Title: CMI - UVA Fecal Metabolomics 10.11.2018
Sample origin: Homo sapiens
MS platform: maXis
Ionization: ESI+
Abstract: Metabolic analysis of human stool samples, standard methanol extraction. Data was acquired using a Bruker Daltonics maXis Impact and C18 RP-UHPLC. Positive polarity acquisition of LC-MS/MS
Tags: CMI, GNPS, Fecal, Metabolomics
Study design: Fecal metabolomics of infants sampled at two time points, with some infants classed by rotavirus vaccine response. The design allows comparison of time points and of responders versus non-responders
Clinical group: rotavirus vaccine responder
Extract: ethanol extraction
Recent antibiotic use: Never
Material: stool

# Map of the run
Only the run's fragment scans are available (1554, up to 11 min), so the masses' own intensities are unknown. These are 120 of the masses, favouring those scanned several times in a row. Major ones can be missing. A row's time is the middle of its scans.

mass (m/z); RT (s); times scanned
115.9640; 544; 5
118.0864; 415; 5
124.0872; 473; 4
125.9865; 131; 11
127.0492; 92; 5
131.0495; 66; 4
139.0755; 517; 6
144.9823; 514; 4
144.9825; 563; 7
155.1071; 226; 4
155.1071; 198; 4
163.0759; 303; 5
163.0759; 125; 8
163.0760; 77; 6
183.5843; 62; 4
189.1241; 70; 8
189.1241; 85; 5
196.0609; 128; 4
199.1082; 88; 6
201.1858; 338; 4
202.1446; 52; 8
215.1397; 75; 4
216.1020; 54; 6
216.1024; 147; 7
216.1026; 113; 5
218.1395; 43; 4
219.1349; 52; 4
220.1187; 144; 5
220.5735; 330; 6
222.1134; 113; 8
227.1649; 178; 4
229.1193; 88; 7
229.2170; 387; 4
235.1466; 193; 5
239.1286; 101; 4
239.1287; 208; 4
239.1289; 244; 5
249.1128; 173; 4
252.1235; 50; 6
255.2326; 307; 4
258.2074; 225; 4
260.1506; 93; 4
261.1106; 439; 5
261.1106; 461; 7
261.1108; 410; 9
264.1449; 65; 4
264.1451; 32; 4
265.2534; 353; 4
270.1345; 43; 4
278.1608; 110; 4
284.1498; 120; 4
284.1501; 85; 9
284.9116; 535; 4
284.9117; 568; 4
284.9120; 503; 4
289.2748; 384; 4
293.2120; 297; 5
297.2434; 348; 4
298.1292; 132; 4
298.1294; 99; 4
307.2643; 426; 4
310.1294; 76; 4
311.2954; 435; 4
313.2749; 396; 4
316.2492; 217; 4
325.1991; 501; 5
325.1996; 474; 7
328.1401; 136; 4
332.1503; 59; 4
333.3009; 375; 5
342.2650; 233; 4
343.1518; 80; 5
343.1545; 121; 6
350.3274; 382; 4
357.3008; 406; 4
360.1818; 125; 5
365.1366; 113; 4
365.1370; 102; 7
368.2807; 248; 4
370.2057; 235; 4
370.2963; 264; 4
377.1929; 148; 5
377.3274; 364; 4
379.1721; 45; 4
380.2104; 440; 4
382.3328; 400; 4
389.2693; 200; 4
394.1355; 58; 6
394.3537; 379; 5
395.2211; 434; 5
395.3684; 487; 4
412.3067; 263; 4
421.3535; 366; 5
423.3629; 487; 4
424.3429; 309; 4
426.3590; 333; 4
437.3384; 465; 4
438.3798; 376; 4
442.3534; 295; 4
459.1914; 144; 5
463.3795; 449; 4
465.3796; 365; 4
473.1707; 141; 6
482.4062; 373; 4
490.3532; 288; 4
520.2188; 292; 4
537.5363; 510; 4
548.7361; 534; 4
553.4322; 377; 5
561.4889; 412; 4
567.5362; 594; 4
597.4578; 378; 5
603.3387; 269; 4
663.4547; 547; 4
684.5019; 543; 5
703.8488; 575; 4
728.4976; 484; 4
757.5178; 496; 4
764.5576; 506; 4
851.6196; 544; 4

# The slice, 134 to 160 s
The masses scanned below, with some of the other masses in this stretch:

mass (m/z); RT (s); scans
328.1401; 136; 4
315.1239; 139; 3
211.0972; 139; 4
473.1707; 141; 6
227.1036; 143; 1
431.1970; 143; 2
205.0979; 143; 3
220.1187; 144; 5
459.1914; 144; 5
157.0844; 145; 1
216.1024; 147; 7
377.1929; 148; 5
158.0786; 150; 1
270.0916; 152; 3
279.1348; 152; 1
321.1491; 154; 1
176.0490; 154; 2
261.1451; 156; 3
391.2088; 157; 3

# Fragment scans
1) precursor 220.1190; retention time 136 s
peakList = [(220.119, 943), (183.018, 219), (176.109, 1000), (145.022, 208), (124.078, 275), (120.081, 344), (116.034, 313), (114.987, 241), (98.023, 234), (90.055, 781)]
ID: Tentative composition C9H18NO5+. Some main peaks are unassigned, so the spectrum may be mixed.

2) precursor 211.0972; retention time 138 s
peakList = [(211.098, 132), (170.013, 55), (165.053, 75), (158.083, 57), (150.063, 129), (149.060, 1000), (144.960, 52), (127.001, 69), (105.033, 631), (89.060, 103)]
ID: Likely 2-(2-Hydroxyethoxy)ethyl benzoate, O=C(OCCOCCO)c1ccccc1 (C11H14O4, [M+H]+). Estimated probability 0.77. Likely class: Benzene and substituted derivatives. A better scan would help confirm this.
Fragment ions: m/z 89.060 C4H9O2+ (piece *CCOCCO); m/z 149.060 C9H9O2+ (piece *CCOC(=O)c1ccccc1); m/z 211.098 C11H15O4+ precursor
Possible structures for C11H14O4 [M+H]+ (probability): 2-(2-Hydroxyethoxy)ethyl benzoate, O=C(OCCOCCO)c1ccccc1 (0.77); other (0.23)

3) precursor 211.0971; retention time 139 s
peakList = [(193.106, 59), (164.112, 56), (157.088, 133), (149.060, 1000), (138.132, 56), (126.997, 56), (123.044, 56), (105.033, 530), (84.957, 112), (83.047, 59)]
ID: C11H15O4+; most likely C11H14O4 as [M+H]+. No structure assigned. Estimated probability 0.80.
Fragment ions: m/z 123.044 C7H7O2+; m/z 149.060 C9H9O2+
Possible structures for C11H14O4 [M+H]+ (probability): 2-(2-Hydroxyethoxy)ethyl benzoate, O=C(OCCOCCO)c1ccccc1 (0.15); 3-(2,3-dihydro-1,4-benzodioxin-6-yl)propane-1,1-diol, OC(O)CCc1ccc2c(c1)OCCO2 (0.03); other (0.82)

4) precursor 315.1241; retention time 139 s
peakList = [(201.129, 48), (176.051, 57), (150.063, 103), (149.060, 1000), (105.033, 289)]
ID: Likely Diethylene glycol dibenzoate, O=C(OCCOCCOC(=O)c1ccccc1)c1ccccc1 (C18H18O5, [M+H]+). A better scan would help confirm this. Estimated probability 0.87.
Fragment ions: m/z 149.060 C9H9O2+ (piece *CCOC(=O)c1ccccc1)
Possible structures for C18H18O5 [M+H]+ (probability): Diethylene glycol dibenzoate, O=C(OCCOCCOC(=O)c1ccccc1)c1ccccc1 (0.87); other (0.13)

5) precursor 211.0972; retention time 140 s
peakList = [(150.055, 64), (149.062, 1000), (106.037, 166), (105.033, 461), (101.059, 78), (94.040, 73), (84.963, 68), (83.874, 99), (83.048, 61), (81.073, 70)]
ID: The ion is C11H15O4+. A better scan would help confirm this. Some main peaks are unassigned, so the spectrum may be mixed.

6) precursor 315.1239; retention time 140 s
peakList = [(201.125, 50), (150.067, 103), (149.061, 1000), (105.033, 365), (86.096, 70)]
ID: Likely Diethylene glycol dibenzoate, O=C(OCCOCCOC(=O)c1ccccc1)c1ccccc1 (C18H18O5, [M+H]+). A better scan would help confirm this. Estimated probability 0.87.
Fragment ions: m/z 105.033 C7H5O+ benzoyl; m/z 149.061 C9H9O2+ (piece *CCOC(=O)c1ccccc1)
Possible structures for C18H18O5 [M+H]+ (probability): Diethylene glycol dibenzoate, O=C(OCCOCCOC(=O)c1ccccc1)c1ccccc1 (0.87); other (0.13)

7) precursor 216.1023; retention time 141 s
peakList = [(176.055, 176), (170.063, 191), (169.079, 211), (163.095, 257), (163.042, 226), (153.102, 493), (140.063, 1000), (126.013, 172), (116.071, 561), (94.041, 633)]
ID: The ion is C13H14NO2+.

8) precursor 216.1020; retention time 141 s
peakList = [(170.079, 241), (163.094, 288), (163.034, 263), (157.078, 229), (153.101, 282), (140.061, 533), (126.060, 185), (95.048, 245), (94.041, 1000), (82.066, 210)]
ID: Tentative composition C13H14NO2+. Some main peaks are unassigned, so the spectrum may be mixed.

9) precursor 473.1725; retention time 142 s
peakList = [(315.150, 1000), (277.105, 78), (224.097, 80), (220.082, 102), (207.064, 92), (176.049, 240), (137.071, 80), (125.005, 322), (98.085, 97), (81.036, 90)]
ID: Tentative composition C27H25N2O6+. Estimated probability 0.51.
Fragment ions: m/z 137.071 C7H9N2O+; m/z 220.082 C8H14NO6+; m/z 315.150 C21H19N2O+

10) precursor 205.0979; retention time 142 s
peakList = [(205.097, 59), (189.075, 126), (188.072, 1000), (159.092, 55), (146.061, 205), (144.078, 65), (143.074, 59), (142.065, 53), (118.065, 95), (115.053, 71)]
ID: The ion is C11H13N2O2+. A better scan would help confirm this.

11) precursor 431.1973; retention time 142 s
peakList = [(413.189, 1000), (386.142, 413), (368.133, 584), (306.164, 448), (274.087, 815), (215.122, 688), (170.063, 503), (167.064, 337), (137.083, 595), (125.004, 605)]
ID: Unknown.

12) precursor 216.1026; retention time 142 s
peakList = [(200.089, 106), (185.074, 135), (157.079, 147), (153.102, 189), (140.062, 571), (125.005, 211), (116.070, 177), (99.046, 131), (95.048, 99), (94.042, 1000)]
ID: C13H14NO2+; most likely C13H13NO2 as [M+H]+. No structure assigned. Estimated probability 0.70.
Fragment ions: m/z 94.042 C6H6O+•; m/z 116.070 C5H10NO2+; m/z 140.062 C11H8+•

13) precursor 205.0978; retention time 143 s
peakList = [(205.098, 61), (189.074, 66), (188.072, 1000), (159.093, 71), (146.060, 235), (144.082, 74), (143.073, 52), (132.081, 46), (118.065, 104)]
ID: [M+H]+ of Tryptophan (C11H12N2O2); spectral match. NC(Cc1c[nH]c2ccccc12)C(=O)O Ambiguous: O=C(O)CNCc1c[nH]c2ccccc12 fits too. Compound class: Organoheterocyclic compounds > Indoles and derivatives.
Fragment ions: m/z 118.065 C8H8N+; m/z 132.081 C9H10N+; m/z 144.082 C10H10N+; m/z 146.060 C9H8NO+; m/z 159.093 C10H11N2+; m/z 188.072 C11H10NO2+; m/z 205.098 C11H13N2O2+ precursor

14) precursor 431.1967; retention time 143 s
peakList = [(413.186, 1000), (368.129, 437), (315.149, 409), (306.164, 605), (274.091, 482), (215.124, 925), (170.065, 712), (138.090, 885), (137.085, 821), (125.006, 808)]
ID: Precursor loses H2O to 413.186.

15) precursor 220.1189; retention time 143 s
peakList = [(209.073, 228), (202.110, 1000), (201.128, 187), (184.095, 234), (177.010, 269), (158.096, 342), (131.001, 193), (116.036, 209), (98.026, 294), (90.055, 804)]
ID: The ion is C9H18NO5+. Some main peaks are unassigned, so the spectrum may be mixed.

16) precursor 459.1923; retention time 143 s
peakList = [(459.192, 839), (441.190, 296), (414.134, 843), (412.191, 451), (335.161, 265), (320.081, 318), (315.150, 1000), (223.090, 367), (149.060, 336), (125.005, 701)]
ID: Tentative composition C27H27N2O5+.

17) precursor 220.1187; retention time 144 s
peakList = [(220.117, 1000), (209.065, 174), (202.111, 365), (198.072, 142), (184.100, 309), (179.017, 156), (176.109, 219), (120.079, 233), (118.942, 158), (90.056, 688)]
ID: No annotation.

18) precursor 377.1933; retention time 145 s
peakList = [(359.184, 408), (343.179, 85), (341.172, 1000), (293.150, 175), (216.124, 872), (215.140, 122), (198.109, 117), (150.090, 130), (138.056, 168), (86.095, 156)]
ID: C16H29N2O8+; most likely C16H28N2O8 as [M+H]+. No structure assigned. A better scan would help confirm this. Estimated probability 0.75.
Fragment ions: m/z 138.056 C7H8NO2+; m/z 215.140 C10H19N2O3+; m/z 216.124 C10H18NO4+; m/z 293.150 C15H21N2O4+; m/z 341.172 C16H25N2O6+

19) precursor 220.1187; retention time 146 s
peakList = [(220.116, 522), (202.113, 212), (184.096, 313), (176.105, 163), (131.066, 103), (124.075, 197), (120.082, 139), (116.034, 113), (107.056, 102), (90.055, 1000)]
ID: Small ions: 90.055 C3H8NO2+.

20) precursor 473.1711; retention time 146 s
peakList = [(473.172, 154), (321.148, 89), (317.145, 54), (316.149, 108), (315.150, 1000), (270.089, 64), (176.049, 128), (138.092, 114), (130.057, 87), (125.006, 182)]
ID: Small ions: 138.092 C8H12NO+.

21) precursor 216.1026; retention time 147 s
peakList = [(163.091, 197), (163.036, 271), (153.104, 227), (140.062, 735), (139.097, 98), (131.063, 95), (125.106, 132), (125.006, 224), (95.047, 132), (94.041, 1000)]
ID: Tentative composition C13H14NO2+. Estimated probability 0.59.
Fragment ions: m/z 94.041 C6H6O+•; m/z 140.062 C11H8+•

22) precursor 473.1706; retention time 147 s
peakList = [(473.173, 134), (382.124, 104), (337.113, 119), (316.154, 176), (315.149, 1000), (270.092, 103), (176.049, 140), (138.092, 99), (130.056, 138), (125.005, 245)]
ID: Small ions: 138.092 C8H12NO+. Formula candidates: C19H29N4O8S+ 0.13.

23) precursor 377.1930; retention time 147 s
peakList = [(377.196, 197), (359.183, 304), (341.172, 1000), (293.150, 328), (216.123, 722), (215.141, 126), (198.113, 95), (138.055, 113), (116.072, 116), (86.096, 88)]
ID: C16H29N2O8+; most likely C16H28N2O8 as [M+H]+. No structure assigned. Estimated probability 0.87. Likely class: Carboxylic acids and derivatives.
Fragment ions: m/z 86.096 C5H12N+; m/z 116.072 C5H10NO2+; m/z 138.055 C7H8NO2+; m/z 198.113 C10H16NO3+; m/z 216.123 C10H18NO4+; m/z 293.150 C15H21N2O4+; m/z 341.172 C16H25N2O6+; m/z 359.183 C16H27N2O7+; m/z 377.196 C16H29N2O8+ precursor
Possible structures for C16H28N2O8 [M+H]+ (probability): CC(C)C(NCC(=O)C(O)C(O)C(O)CO)C(=O)N1CCCC1C(=O)O (in silico) (0.09); CC(C)C(NCC1(O)OC(CO)C(O)C1O)C(=O)N1CCCC1C(=O)O (in silico) (0.05); other (0.86)

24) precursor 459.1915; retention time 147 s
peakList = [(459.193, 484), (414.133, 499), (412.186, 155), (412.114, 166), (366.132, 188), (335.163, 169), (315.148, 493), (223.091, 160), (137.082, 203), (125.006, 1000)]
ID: Precursor loses C2H7N to 414.133.

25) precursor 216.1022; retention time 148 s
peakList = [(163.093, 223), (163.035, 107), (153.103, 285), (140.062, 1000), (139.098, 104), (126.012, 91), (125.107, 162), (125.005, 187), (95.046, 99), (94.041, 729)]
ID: Tentative composition C13H14NO2+. Estimated probability 0.59.
Fragment ions: m/z 94.041 C6H6O+•; m/z 140.062 C11H8+•

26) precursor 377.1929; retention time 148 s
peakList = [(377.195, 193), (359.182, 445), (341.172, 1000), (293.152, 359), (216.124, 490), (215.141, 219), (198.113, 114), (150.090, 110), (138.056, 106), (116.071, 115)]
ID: C16H29N2O8+; most likely C16H28N2O8 as [M+H]+. No structure assigned. Estimated probability 0.88. Likely class: Carboxylic acids and derivatives.
Fragment ions: m/z 116.071 C5H10NO2+; m/z 138.056 C7H8NO2+; m/z 198.113 C10H16NO3+; m/z 216.124 C10H18NO4+; m/z 341.172 C16H25N2O6+; m/z 359.182 C16H27N2O7+; m/z 377.195 C16H29N2O8+ precursor
Possible structures for C16H28N2O8 [M+H]+ (probability): CC(C)C(NCC(=O)C(O)C(O)C(O)CO)C(=O)N1CCCC1C(=O)O (in silico) (0.09); CC(C)C(NCC1(O)OC(CO)C(O)C1O)C(=O)N1CCCC1C(=O)O (in silico) (0.05); other (0.86)

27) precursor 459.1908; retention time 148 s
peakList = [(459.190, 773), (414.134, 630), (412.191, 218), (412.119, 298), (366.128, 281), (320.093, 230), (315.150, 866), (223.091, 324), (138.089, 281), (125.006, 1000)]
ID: Precursor loses C2H7N to 414.134.

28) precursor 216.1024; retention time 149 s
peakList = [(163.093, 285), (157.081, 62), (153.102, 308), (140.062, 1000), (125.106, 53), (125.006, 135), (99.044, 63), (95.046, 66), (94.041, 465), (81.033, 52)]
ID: Tentative composition C13H14NO2+. Estimated probability 0.59.
Fragment ions: m/z 81.033 C5H5O+; m/z 94.041 C6H6O+•; m/z 99.044 C5H7O2+; m/z 140.062 C11H8+•

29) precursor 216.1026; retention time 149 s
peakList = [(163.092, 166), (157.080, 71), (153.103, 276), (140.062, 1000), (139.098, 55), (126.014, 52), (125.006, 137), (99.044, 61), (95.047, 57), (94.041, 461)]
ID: Tentative composition C13H14NO2+. Estimated probability 0.59.
Fragment ions: m/z 94.041 C6H6O+•; m/z 99.044 C5H7O2+; m/z 140.062 C11H8+•

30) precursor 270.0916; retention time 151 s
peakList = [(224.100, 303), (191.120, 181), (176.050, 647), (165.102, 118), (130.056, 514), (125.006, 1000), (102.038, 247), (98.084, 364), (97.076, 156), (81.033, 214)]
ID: C11H16N3O3S+; most likely C11H15N3O3S as [M+H]+. No structure assigned. Estimated probability 0.76.
Fragment ions: m/z 81.033 C5H5O+; m/z 97.076 C5H9N2+; m/z 102.038 C4H8NS+; m/z 125.006 C6H5OS+; m/z 165.102 C9H13N2O+; m/z 176.050 C5H10N3O2S+

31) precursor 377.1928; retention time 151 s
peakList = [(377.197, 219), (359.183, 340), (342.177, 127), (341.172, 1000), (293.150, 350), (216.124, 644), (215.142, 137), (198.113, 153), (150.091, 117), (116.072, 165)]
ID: C16H29N2O8+; most likely C16H28N2O8 as [M+H]+. No structure assigned. Estimated probability 0.88.
Fragment ions: m/z 116.072 C5H10NO2+; m/z 150.091 C9H12NO+; m/z 198.113 C10H16NO3+; m/z 216.124 C10H18NO4+; m/z 293.150 C15H21N2O4+; m/z 341.172 C16H25N2O6+; m/z 359.183 C16H27N2O7+; m/z 377.197 C16H29N2O8+ precursor
Possible structures for C16H28N2O8 [M+H]+ (probability): CC(C)C(NCC(=O)C(O)C(O)C(O)CO)C(=O)N1CCCC1C(=O)O (in silico) (0.09); CC(C)C(NCC1(O)OC(CO)C(O)C1O)C(=O)N1CCCC1C(=O)O (in silico) (0.05); other (0.86)

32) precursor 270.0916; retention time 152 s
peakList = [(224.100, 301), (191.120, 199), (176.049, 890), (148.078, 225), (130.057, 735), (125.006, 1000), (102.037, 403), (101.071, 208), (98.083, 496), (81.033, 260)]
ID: C11H16N3O3S+; most likely C11H15N3O3S as [M+H]+. No structure assigned. Estimated probability 0.76.
Fragment ions: m/z 81.033 C5H5O+; m/z 101.071 C4H9N2O+; m/z 102.037 C4H8NS+; m/z 125.006 C6H5OS+; m/z 176.049 C5H10N3O2S+

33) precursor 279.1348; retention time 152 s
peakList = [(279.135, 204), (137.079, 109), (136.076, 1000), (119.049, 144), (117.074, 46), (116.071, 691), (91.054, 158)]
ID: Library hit: tyrosyl-proline; C14H18N2O4; [M+H]+; NC(Cc1ccc(O)cc1)C(=O)N1CCCC1C(=O)O. Stereochemistry is not determined. Compound class: Carboxylic acids and derivatives.
Fragment ions: m/z 91.054 C7H7+ benzyl/tropylium; m/z 116.071 C5H10NO2+ (piece *N1CCCC1C(=O)O); m/z 119.049 C8H7O+; m/z 136.076 C8H10NO+ tyrosine immonium; m/z 279.135 C14H19N2O4+ precursor

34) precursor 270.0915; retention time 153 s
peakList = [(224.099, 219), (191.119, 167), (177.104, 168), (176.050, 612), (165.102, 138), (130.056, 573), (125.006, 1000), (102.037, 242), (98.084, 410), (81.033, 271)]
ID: C11H16N3O3S+; most likely C11H15N3O3S as [M+H]+. No structure assigned. Estimated probability 0.76.
Fragment ions: m/z 81.033 C5H5O+; m/z 102.037 C4H8NS+; m/z 125.006 C6H5OS+; m/z 165.102 C9H13N2O+; m/z 176.050 C5H10N3O2S+; m/z 177.104 C10H13N2O+; m/z 191.119 C11H15N2O+

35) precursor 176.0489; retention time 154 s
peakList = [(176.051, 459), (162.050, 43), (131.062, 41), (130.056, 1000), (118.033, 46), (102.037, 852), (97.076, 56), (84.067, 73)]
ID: C5H10N3O2S+; most likely C5H9N3O2S as [M+H]+. No structure assigned.

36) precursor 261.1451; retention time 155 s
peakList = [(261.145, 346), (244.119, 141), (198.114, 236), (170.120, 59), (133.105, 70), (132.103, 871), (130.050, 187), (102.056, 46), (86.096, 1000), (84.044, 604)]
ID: Neutral formula C11H20N2O5 ([M+H]+); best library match gamma-Glutamylleucine, SMILES CC(C)CC(N=C(O)CCC(N)C(=O)O)C(=O)O. Stereochemistry is not determined.
Fragment ions: m/z 84.044 C4H6NO+; m/z 86.096 C5H12N+; m/z 102.056 C4H8NO2+; m/z 130.050 C5H8NO3+; m/z 132.103 C6H14NO2+; m/z 244.119 C11H18NO5+; m/z 261.145 C11H21N2O5+ precursor

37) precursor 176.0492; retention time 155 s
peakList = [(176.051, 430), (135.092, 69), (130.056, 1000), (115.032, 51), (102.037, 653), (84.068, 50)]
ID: C5H10N3O2S+; most likely C5H9N3O2S as [M+H]+. No structure assigned.

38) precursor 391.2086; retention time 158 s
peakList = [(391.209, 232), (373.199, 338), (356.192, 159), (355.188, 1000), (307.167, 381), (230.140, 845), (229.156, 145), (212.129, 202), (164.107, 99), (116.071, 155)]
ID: C17H31N2O8+; most likely C17H30N2O8 as [M+H]+. No structure assigned. Estimated probability 0.92. Likely class: Carboxylic acids and derivatives.
Fragment ions: m/z 116.071 C5H10NO2+; m/z 164.107 C10H14NO+; m/z 212.129 C11H18NO3+; m/z 229.156 C11H21N2O3+; m/z 230.140 C11H20NO4+; m/z 307.167 C16H23N2O4+; m/z 355.188 C17H27N2O6+; m/z 373.199 C17H29N2O7+; m/z 391.209 C17H31N2O8+ precursor
Possible structures for C17H30N2O8 [M+H]+ (probability): CC(C)CC(NCC(=O)C(O)C(O)C(O)CO)C(=O)N1CCCC1C(=O)O (in silico) (0.17); CCC(C)C(NCC(=O)C(O)C(O)C(O)CO)C(=O)N1CCCC1C(=O)O (in silico) (0.03); other (0.80)

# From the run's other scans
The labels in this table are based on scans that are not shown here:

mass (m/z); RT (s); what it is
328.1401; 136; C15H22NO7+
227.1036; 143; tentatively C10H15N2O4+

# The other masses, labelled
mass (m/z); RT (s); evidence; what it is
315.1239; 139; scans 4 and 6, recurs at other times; likely Diethylene glycol dibenzoate, C18H18O5 [M+H]+, usually a lab contaminant (perhaps background, or a peak's tail)
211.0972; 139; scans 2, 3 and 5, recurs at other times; likely 2-(2-Hydroxyethoxy)ethyl benzoate, C11H14O4 [M+H]+, usually a lab contaminant (perhaps background, or a peak's tail)
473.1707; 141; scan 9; tentatively C27H25N2O6+
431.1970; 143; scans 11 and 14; no label
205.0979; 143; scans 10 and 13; putatively Tryptophan or an isomer, C11H12N2O2 [M+H]+
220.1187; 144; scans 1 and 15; tentatively C9H18NO5+ (the spectrum may be mixed)
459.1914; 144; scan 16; tentatively C27H27N2O5+
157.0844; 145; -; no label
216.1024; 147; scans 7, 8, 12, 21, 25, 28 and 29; probably C13H13NO2 [M+H]+
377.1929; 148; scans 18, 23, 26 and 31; probably C16H28N2O8 [M+H]+
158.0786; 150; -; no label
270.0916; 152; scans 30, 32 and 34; probably C11H15N3O3S [M+H]+
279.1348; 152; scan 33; putatively tyrosyl-proline, C14H18N2O4 [M+H]+
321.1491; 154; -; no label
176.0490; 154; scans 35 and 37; probably C5H9N3O2S [M+H]+
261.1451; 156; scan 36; putatively gamma-Glutamylleucine or an isomer, C11H20N2O5 [M+H]+
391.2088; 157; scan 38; probably C17H30N2O8 [M+H]+